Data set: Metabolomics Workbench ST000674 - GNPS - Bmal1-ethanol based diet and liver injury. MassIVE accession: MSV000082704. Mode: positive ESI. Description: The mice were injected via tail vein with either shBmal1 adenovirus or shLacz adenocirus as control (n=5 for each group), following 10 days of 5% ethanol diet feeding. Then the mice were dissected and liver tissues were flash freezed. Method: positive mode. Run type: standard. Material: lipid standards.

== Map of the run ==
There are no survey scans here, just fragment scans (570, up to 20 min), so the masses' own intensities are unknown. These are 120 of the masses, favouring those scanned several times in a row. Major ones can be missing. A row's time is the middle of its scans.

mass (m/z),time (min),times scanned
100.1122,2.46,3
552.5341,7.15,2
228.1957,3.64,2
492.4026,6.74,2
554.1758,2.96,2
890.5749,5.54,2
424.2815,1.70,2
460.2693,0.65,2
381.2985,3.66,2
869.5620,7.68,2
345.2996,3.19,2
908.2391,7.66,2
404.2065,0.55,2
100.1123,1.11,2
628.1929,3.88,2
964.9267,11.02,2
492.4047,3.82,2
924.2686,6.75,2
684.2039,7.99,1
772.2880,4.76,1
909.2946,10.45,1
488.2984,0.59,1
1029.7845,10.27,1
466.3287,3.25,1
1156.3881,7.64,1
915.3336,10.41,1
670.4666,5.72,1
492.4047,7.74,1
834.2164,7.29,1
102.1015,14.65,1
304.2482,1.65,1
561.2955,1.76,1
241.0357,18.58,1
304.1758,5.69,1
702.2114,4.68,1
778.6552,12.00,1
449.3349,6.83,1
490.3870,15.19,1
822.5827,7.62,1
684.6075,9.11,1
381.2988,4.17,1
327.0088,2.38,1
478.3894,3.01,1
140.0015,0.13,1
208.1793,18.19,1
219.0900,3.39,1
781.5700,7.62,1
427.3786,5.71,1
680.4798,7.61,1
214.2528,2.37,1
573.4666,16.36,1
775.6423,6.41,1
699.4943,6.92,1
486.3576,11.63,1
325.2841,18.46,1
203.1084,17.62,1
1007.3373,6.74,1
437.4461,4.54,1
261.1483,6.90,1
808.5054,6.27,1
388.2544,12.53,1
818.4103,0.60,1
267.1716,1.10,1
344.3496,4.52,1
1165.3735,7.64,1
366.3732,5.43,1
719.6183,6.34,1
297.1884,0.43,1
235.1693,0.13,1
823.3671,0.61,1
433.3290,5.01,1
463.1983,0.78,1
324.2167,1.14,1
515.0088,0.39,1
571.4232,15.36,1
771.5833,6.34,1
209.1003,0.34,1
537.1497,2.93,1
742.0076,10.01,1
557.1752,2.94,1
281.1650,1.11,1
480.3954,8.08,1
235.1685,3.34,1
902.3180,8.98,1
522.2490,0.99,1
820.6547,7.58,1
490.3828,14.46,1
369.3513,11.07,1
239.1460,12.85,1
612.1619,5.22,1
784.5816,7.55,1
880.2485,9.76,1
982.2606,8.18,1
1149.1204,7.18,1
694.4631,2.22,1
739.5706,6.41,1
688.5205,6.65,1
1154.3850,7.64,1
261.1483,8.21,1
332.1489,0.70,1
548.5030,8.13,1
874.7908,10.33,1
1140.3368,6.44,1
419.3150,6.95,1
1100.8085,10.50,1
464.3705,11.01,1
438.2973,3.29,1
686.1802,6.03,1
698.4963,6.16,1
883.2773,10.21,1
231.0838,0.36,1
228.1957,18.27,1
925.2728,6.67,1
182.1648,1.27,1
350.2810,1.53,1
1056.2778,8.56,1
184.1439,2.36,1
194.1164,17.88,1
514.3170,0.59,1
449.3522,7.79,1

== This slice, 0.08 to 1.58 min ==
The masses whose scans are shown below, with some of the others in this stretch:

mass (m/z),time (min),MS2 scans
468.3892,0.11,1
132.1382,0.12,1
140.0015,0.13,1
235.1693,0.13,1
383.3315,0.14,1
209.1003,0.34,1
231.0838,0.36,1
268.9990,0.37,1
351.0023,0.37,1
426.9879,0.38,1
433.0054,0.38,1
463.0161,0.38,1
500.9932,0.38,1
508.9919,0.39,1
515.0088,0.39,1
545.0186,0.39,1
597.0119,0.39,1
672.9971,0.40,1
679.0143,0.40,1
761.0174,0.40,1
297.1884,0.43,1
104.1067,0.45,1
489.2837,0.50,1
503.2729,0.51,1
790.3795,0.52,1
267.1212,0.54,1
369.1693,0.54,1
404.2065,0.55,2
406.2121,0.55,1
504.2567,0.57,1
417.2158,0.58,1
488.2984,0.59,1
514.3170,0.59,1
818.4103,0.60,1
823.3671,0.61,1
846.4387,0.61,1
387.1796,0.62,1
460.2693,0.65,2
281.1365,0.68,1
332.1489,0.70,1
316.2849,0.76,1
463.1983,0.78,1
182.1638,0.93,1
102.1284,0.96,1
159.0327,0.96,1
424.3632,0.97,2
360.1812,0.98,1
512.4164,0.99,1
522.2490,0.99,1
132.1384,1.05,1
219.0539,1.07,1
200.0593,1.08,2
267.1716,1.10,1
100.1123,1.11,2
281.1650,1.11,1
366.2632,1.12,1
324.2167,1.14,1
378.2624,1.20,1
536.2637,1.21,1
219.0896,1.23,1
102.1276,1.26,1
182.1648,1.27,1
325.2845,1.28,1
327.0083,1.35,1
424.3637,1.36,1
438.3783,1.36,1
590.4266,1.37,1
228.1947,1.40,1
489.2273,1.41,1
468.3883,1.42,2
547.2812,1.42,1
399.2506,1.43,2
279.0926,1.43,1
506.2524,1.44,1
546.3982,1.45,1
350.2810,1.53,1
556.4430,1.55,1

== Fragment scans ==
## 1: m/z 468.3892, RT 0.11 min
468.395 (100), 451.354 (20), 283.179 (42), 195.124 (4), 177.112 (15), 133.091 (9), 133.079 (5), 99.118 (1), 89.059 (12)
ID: The ion is C24H54NO7+. Confidence 1.00. Class: Organooxygen compounds.
Peak formulas, by exact mass: 468.395 = C24H54NO7+ precursor | 283.179 = C12H27O7+ | 195.124 = C8H19O5+

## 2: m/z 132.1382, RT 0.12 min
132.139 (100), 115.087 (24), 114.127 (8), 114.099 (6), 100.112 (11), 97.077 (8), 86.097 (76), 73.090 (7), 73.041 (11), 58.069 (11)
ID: Ion C7H18NO+, likely [M+H]+ of C7H17NO; structure open. Confidence 0.91. Class: Organonitrogen compounds.
Peak formulas, by exact mass: 132.139 = C7H18NO+ precursor | 114.127 = C7H16N+ loss of H2O | 100.112 = C6H14N+ loss of CH4O | 86.097 = C5H12N+ loss of C2H6O

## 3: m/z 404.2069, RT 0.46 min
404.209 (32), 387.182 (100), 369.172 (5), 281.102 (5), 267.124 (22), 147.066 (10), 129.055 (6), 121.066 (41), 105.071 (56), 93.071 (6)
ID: Ion C22H30NO6+, likely [M+NH4]+ of C22H26O6; structure open. Confidence 0.99.
Candidates for C22H26O6 [M+NH4]+, with the chance of each: Cc1ccc(C2OC3COC(c4ccc(C)cc4)OC3C(C(O)CO)O2)cc1 0.47 | Cc1cccc(C2OC3COC(c4cccc(C)c4)OC3C(C(O)CO)O2)c1 0.06 | Cc1ccccc1C1OC2COC(c3ccccc3C)OC2C(C(O)CO)O1 0.05 | Cc1ccc(C2OCC(C3OC(c4ccc(C)cc4)OC3C(O)CO)O2)cc1 0.04 | other 0.38
Peak formulas, by exact mass: 404.209 = C22H30NO6+ precursor | 387.182 = C22H27O6+ loss of NH3 | 369.172 = C22H25O5+ loss of H2O + NH3 | 281.102 = C14H17O6+ | 267.124 = C14H19O5+ | 147.066 = C6H11O4+ | 129.055 = C6H9O3+ | 121.066 = C8H9O+ | 105.071 = C8H9+ | 93.071 = C7H9+

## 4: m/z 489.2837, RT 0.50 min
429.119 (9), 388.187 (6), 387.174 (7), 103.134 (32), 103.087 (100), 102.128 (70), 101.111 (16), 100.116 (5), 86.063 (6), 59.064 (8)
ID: By mass alone: 103.087 C4H11N2O+, 102.128 C6H16N+.

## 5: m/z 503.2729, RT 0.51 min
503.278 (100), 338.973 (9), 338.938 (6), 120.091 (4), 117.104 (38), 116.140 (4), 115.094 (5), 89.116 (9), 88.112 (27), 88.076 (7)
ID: By mass alone: 117.104 C5H13N2O+, 88.112 C5H14N+, 88.076 C4H10NO+.

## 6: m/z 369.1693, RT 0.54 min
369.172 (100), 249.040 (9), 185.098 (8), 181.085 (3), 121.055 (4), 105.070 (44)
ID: Tentative composition C22H25O5+. Confidence 0.53.
Peak formulas, by exact mass: 369.172 = C22H25O5+ precursor | 185.098 = C13H13O+ | 181.085 = C10H13O3+ | 105.070 = C8H9+

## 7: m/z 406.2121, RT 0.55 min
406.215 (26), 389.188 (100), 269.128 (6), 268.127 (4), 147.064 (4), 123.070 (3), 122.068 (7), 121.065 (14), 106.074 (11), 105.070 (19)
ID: Tentative composition C22H30NO6+. The selected precursor is its M+2 isotope peak. Confidence 0.57.

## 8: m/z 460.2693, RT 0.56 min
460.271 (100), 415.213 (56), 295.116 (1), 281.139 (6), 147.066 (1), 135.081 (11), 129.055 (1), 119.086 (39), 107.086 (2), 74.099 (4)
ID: Tentative composition C26H38NO6+. Confidence 0.59.
Peak formulas, by exact mass: 460.271 = C26H38NO6+ precursor | 415.213 = C24H31O6+ loss of C2H7N | 281.139 = C15H21O5+ | 135.081 = C9H11O+ | 119.086 = C9H11+

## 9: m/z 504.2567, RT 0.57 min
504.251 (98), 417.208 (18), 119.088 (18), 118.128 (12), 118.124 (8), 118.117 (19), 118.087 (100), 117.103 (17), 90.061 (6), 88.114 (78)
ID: By mass alone: 118.124 C6H16NO+, 118.087 C5H12NO2+, 117.103 C5H13N2O+, 88.114 C5H14N+.

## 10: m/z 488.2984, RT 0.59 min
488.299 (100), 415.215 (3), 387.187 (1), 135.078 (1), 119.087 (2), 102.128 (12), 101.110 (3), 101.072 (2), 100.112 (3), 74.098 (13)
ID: By mass alone: 102.128 C6H16N+, 101.072 C4H9N2O+, 100.112 C6H14N+, 74.098 C4H12N+.

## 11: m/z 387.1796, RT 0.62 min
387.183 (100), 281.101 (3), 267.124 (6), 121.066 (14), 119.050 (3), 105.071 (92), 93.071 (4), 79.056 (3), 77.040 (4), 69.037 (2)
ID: Elutes with scan 3, and together they fit one molecule, C22H26O6, as [M+NH4]+ there and [M+H]+ here. So this ion is probably C22H27O6+.
Candidates for C22H26O6 [M+H]+, with the chance of each: Cc1ccc(C2OC3COC(c4ccc(C)cc4)OC3C(C(O)CO)O2)cc1 0.51 | Cc1ccc(C2OCC(C3OC(c4ccc(C)cc4)OC3C(O)CO)O2)cc1 0.05 | Cc1ccc(C2OCC(C(O)C(O)C3COC(c4ccc(C)cc4)O3)O2)cc1 0.04 | other 0.40
Peak formulas, by exact mass: 387.183 = C22H27O6+ precursor | 267.124 = C14H19O5+ | 121.066 = C8H9O+ | 105.071 = C8H9+ | 93.071 = C7H9+ | 77.040 = C6H5+

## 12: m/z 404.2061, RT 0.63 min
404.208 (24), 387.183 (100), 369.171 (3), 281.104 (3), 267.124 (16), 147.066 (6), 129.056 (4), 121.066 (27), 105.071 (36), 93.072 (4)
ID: Ion C22H30NO6+, likely [M+NH4]+ of C22H26O6; structure open. Confidence 0.99.
Candidates for C22H26O6 [M+NH4]+, with the chance of each: Cc1ccc(C2OC3COC(c4ccc(C)cc4)OC3C(C(O)CO)O2)cc1 0.47 | Cc1cccc(C2OC3COC(c4cccc(C)c4)OC3C(C(O)CO)O2)c1 0.06 | Cc1ccccc1C1OC2COC(c3ccccc3C)OC2C(C(O)CO)O1 0.05 | Cc1ccc(C2OCC(C3OC(c4ccc(C)cc4)OC3C(O)CO)O2)cc1 0.04 | other 0.38
Peak formulas, by exact mass: 404.208 = C22H30NO6+ precursor | 387.183 = C22H27O6+ loss of NH3 | 267.124 = C14H19O5+ | 147.066 = C6H11O4+ | 129.056 = C6H9O3+ | 121.066 = C8H9O+ | 105.071 = C8H9+ | 93.072 = C7H9+

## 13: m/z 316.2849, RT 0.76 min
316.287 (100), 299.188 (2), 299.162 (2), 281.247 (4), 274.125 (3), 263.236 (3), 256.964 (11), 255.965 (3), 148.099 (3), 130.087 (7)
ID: Tentative composition C18H38NO3+.

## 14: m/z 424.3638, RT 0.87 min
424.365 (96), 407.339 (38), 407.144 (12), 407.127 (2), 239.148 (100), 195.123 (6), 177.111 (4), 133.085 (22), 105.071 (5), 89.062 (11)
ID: Laureth-5, CCCCCCCCCCCCOCCOCCOCCOCCOCCO or a close isomer (C22H46O6, [M+NH4]+). Confidence 0.95.
Candidates for C22H46O6 [M+NH4]+, with the chance of each: Laureth-5, CCCCCCCCCCCCOCCOCCOCCOCCOCCO 0.39 | CCCCCCCCCCC(C)OCCOCCOCCOCCOCCO 0.04 | other 0.57
Peak formulas, by exact mass: 424.365 = C22H50NO6+ precursor | 407.339 = C22H47O6+ loss of NH3 | 239.148 = C10H23O6+ | 195.123 = C8H19O5+ | 105.071 = C8H9+

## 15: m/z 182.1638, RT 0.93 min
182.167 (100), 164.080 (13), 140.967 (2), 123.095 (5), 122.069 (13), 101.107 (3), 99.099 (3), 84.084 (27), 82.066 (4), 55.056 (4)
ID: By mass alone: 101.107 C5H13N2+.

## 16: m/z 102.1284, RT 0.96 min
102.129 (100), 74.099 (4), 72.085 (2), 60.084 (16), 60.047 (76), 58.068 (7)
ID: Tentative composition C6H16N+.

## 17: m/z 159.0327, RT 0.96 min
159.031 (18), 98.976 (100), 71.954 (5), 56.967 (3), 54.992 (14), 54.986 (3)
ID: Reads as inorganic or metal-containing ion. Confidence 0.80.

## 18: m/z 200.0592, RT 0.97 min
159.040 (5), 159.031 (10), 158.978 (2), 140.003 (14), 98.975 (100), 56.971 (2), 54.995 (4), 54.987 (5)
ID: Reads as calcium adduct ion (CaC7H14NO3+). Confidence 0.58.

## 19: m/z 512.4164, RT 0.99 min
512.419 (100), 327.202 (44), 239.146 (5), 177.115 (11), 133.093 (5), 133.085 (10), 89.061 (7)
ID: The ion is C26H58NO8+. Confidence 0.99.
Peak formulas, by exact mass: 512.419 = C26H58NO8+ precursor | 327.202 = C14H31O8+ | 133.085 = C6H13O3+ | 89.061 = C4H9O2+

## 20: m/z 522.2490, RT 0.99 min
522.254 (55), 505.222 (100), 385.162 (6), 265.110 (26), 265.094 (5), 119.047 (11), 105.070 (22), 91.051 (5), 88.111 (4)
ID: Formula candidates: C25H41NNaO7S+ 0.20. Losses from the precursor: NH3 to 505.222.

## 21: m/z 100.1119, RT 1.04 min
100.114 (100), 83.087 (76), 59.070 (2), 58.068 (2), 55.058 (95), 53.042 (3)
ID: The ion is C6H14N+.

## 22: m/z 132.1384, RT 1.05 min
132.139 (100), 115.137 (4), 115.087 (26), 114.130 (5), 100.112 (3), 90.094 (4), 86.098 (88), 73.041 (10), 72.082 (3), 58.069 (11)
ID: Ion C7H18NO+, likely [M+H]+ of C7H17NO; structure open. Confidence 0.92. Class: Organonitrogen compounds.
Peak formulas, by exact mass: 132.139 = C7H18NO+ precursor | 86.098 = C5H12N+ loss of C2H6O

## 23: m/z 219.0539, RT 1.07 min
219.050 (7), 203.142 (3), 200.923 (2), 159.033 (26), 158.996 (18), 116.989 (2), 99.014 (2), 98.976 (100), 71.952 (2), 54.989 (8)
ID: Reads as metal adduct ion. Confidence 0.60.

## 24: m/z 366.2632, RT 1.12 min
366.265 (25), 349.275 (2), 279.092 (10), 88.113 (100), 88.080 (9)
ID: Tentative composition C21H36NO4+. A better scan would help confirm this. Confidence 0.83.
Peak formulas, by exact mass: 366.265 = C21H36NO4+ precursor | 88.113 = C5H14N+

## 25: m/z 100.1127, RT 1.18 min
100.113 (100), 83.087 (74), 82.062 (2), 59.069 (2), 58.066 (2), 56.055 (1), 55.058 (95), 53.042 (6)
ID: The ion is C6H14N+.

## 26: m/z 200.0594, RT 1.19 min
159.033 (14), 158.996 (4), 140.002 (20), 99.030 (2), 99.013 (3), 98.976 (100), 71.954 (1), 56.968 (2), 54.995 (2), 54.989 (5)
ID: Reads as calcium adduct ion (CaC7H14NO3+). Confidence 0.58.

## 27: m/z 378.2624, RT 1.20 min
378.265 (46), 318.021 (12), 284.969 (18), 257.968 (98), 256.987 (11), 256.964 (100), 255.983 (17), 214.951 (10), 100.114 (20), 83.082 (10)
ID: Tentative composition C22H36NO4+. A better scan would help confirm this. Some main peaks are unassigned, so the spectrum may be mixed.

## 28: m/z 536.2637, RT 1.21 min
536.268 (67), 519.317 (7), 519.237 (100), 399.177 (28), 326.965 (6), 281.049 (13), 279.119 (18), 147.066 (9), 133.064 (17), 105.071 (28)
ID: Formula candidates: C31H38NO7+ 0.44. Losses from the precursor: NH3 to 519.237. By mass alone: 105.071 C8H9+.

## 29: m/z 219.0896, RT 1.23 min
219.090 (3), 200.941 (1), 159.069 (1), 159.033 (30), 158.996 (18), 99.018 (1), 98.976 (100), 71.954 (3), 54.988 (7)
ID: Reads as metal adduct ion. Confidence 0.71.

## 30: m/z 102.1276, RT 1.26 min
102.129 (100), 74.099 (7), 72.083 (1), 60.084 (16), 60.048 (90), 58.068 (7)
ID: Tentative composition C6H16N+.

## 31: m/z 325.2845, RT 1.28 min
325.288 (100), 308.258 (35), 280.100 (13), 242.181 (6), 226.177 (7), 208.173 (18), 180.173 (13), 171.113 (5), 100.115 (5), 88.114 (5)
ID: Tentative composition C19H37N2O2+. Confidence 0.61.
Peak formulas, by exact mass: 325.288 = C19H37N2O2+ precursor | 308.258 = C19H34NO2+ loss of NH3 | 180.173 = C12H22N+ | 171.113 = C8H15N2O2+ | 88.114 = C5H14N+

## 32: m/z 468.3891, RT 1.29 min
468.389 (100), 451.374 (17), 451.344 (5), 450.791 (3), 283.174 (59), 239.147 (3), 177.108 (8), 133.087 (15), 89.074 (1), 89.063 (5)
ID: Tentative composition C24H54NO7+. The call may need more than this one scan. Confidence 0.65.
Candidates for C24H50O7 [M+NH4]+, with the chance of each: Hexaethylene glycol monododecyl ether, CCCCCCCCCCCCOCCOCCOCCOCCOCCOCCO 0.10 | CCCCCCCC(CCCC)OCCOCCOCCOCCOCCOCCO 0.04 | CCCCCCCCCCC(C)OCCOCCOCCOCCOCCOCCO (in silico) 0.03 | other 0.83
Peak formulas, by exact mass: 468.389 = C24H54NO7+ precursor | 283.174 = C12H27O7+ | 239.147 = C10H23O6+

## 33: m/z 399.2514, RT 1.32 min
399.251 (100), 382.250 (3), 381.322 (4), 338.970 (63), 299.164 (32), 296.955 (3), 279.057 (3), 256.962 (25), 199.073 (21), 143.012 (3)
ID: Tentative composition C18H40O7P+.

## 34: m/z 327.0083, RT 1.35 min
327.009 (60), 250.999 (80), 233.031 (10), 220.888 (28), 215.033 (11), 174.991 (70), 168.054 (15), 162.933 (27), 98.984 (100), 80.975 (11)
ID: Ion C9H19Cl3O4P+, likely [M+H]+ of C9H18Cl3O4P; structure open.

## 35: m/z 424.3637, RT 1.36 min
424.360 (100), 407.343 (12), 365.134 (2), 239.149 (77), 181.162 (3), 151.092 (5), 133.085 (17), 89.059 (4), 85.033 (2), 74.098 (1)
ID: Laureth-5, CCCCCCCCCCCCOCCOCCOCCOCCOCCO or a close isomer (C22H46O6, [M+NH4]+). Confidence 0.95. Class: Organooxygen compounds.
Candidates for C22H46O6 [M+NH4]+, with the chance of each: Laureth-5, CCCCCCCCCCCCOCCOCCOCCOCCOCCO 0.39 | CCCCCCCCCCC(C)OCCOCCOCCOCCOCCO 0.04 | other 0.57
Peak formulas, by exact mass: 424.360 = C22H50NO6+ precursor | 239.149 = C10H23O6+

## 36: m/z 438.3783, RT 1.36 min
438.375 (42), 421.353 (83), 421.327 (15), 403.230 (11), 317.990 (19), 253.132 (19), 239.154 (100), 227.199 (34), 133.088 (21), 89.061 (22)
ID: The ion is C23H52NO6+.

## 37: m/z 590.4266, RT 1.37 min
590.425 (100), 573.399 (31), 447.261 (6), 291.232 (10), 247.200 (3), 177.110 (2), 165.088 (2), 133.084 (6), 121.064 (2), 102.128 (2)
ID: Ion C31H60NO9+, likely [M+NH4]+ of C31H56O9; structure open. Confidence 0.93.
Candidates for C31H56O9 [M+NH4]+, with the chance of each: CCCCCCCCCc1ccc(OCCOCCOCCOCCOCCOCCOCCOCCO)cc1 0.43 | CCCCCCC(C)(C)c1ccc(OCCOCCOCCOCCOCCOCCOCCOCCO)cc1 0.11 | CCCCC(CCCC)c1ccc(OCCOCCOCCOCCOCCOCCOCCOCCO)cc1 0.04 | CCC(C)CCC(CC)c1ccc(OCCOCCOCCOCCOCCOCCOCCOCCO)cc1 0.04 | other 0.38
Peak formulas, by exact mass: 590.425 = C31H60NO9+ precursor | 573.399 = C31H57O9+ loss of NH3 | 447.261 = C22H39O9+ | 291.232 = C19H31O2+ | 121.064 = C8H9O+

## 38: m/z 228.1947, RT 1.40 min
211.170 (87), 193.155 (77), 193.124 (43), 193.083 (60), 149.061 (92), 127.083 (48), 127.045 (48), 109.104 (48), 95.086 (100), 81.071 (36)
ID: Tentative composition C13H26NO2+.

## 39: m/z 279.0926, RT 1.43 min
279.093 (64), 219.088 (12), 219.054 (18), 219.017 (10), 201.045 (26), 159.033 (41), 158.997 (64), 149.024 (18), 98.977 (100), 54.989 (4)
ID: Reads as metal adduct ion. Confidence 0.56.

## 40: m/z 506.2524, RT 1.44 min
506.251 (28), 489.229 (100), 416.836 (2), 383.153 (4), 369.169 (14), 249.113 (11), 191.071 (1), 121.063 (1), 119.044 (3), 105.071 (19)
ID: Tentative composition C30H36NO6+. Confidence 0.57.
Peak formulas, by exact mass: 506.251 = C30H36NO6+ precursor | 489.229 = C30H33O6+ loss of NH3 | 369.169 = C22H25O5+ | 249.113 = C14H17O4+ | 105.071 = C8H9+

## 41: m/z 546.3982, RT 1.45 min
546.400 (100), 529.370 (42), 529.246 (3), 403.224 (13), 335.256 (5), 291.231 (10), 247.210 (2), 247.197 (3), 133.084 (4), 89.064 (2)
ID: Ion C29H56NO8+, likely [M+NH4]+ of C29H52O8; structure open. Confidence 0.98. Class: Benzene and substituted derivatives.
Candidates for C29H52O8 [M+NH4]+, with the chance of each: CCCCCCC(C)(C)c1ccc(OCCOCCOCCOCCOCCOCCOCCO)cc1 0.31 | CCCCCCCCCc1ccc(OCCOCCOCCOCCOCCOCCOCCO)cc1 0.15 | CCC(C)CCC(CC)c1ccc(OCCOCCOCCOCCOCCOCCOCCO)cc1 0.05 | CC(C)CCCCCCc1ccc(OCCOCCOCCOCCOCCOCCOCCO)cc1 0.04 | other 0.45
Peak formulas, by exact mass: 546.400 = C29H56NO8+ precursor | 529.370 = C29H53O8+ loss of NH3 | 291.231 = C19H31O2+

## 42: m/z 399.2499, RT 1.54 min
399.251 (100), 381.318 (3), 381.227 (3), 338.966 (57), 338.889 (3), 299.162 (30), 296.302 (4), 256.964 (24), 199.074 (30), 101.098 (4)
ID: Tentative composition C18H40O7P+.

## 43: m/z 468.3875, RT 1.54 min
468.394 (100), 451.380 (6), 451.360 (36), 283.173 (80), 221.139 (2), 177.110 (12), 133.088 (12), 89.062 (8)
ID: Ion C24H54NO7+, likely [M+NH4]+ of C24H50O7; structure open. A better scan would help confirm this. Confidence 0.91.
Candidates for C24H50O7 [M+NH4]+, with the chance of each: Hexaethylene glycol monododecyl ether, CCCCCCCCCCCCOCCOCCOCCOCCOCCOCCO 0.41 | CCCCCCCCCCC(C)OCCOCCOCCOCCOCCOCCO (in silico) 0.04 | CCCCCCCC(CCCC)OCCOCCOCCOCCOCCOCCO 0.03 | other 0.52
Peak formulas, by exact mass: 468.394 = C24H54NO7+ precursor | 451.360 = C24H51O7+ loss of NH3 | 283.173 = C12H27O7+

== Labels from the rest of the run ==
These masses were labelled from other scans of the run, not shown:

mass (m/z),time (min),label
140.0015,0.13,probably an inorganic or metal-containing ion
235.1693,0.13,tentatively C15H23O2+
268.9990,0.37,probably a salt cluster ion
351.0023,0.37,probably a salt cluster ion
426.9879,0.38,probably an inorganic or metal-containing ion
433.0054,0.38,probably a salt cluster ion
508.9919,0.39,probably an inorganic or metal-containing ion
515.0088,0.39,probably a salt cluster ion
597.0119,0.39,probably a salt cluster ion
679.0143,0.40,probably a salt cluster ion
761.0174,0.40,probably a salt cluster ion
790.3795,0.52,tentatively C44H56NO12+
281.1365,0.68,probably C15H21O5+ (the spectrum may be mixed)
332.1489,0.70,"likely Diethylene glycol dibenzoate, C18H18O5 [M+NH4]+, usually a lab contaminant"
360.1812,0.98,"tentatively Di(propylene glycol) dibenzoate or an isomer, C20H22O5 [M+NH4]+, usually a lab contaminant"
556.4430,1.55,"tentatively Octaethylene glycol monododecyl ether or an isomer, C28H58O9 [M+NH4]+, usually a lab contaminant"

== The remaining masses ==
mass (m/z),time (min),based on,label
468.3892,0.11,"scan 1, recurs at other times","C24H54NO7+ (perhaps background, or a peak's tail)"
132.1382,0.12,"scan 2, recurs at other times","probably C7H17NO [M+H]+ (perhaps background, or a peak's tail)"
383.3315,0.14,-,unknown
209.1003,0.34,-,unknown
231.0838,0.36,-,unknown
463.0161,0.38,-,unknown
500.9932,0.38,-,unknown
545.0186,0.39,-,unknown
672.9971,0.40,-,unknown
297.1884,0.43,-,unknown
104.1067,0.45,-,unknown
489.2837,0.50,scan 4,unknown
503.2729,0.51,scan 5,unknown
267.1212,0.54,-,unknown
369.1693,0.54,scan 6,tentatively C22H25O5+
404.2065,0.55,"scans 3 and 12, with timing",probably [M+NH4]+ of the molecule that gives 387.1796 (C22H26O6)
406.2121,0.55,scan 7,perhaps an isotope peak of C22H30NO6+
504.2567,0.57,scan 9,unknown
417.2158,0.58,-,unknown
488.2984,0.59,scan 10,unknown
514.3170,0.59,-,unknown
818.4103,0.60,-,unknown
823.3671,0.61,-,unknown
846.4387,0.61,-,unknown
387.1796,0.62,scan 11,probably C22H26O6 [M+H]+
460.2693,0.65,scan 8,tentatively C26H38NO6+
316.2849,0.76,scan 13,tentatively C18H38NO3+
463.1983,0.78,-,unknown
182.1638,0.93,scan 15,unknown
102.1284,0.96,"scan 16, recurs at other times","tentatively C6H16N+ (perhaps background, or a peak's tail)"
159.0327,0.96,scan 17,probably an inorganic or metal-containing ion
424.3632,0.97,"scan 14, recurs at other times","Laureth-5 or an isomer, C22H46O6 [M+NH4]+, usually a lab contaminant (perhaps background, or a peak's tail)"
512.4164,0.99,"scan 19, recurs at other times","C26H58NO8+ (perhaps background, or a peak's tail)"
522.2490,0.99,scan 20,unknown
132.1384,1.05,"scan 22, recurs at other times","probably C7H17NO [M+H]+ (perhaps background, or a peak's tail)"
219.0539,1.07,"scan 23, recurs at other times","probably a metal adduct ion (perhaps background, or a peak's tail)"
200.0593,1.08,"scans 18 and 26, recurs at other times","probably a calcium adduct ion (perhaps background, or a peak's tail)"
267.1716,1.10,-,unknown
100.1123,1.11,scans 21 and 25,probably C6H14N+
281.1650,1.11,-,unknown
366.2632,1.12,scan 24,tentatively C21H36NO4+
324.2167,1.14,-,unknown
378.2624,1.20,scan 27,tentatively C22H36NO4+ (the spectrum may be mixed)
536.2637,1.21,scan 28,unknown
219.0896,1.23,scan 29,probably a metal adduct ion
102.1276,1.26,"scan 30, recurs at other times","tentatively C6H16N+ (perhaps background, or a peak's tail)"
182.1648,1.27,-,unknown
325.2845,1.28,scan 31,tentatively C19H37N2O2+
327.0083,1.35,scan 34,probably C9H18Cl3O4P [M+H]+
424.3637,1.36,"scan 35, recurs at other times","Laureth-5 or an isomer, C22H46O6 [M+NH4]+, usually a lab contaminant (perhaps background, or a peak's tail)"
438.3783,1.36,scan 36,probably C23H52NO6+
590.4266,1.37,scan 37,probably C31H56O9 [M+NH4]+
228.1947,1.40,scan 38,tentatively C13H26NO2+
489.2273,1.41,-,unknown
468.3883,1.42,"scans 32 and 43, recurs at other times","probably C24H50O7 [M+NH4]+ (perhaps background, or a peak's tail)"
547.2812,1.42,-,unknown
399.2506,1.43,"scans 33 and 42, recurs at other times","tentatively C18H40O7P+ (perhaps background, or a peak's tail)"
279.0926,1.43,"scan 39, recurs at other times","probably a metal adduct ion (perhaps background, or a peak's tail)"
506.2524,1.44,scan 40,tentatively C30H36NO6+
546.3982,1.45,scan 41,probably C29H52O8 [M+NH4]+
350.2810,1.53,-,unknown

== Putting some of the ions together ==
- At 0.62 min, 2 masses probably come from one molecule, C22H26O6: 387.1796 [M+H]+ and 404.2065 [M+NH4]+.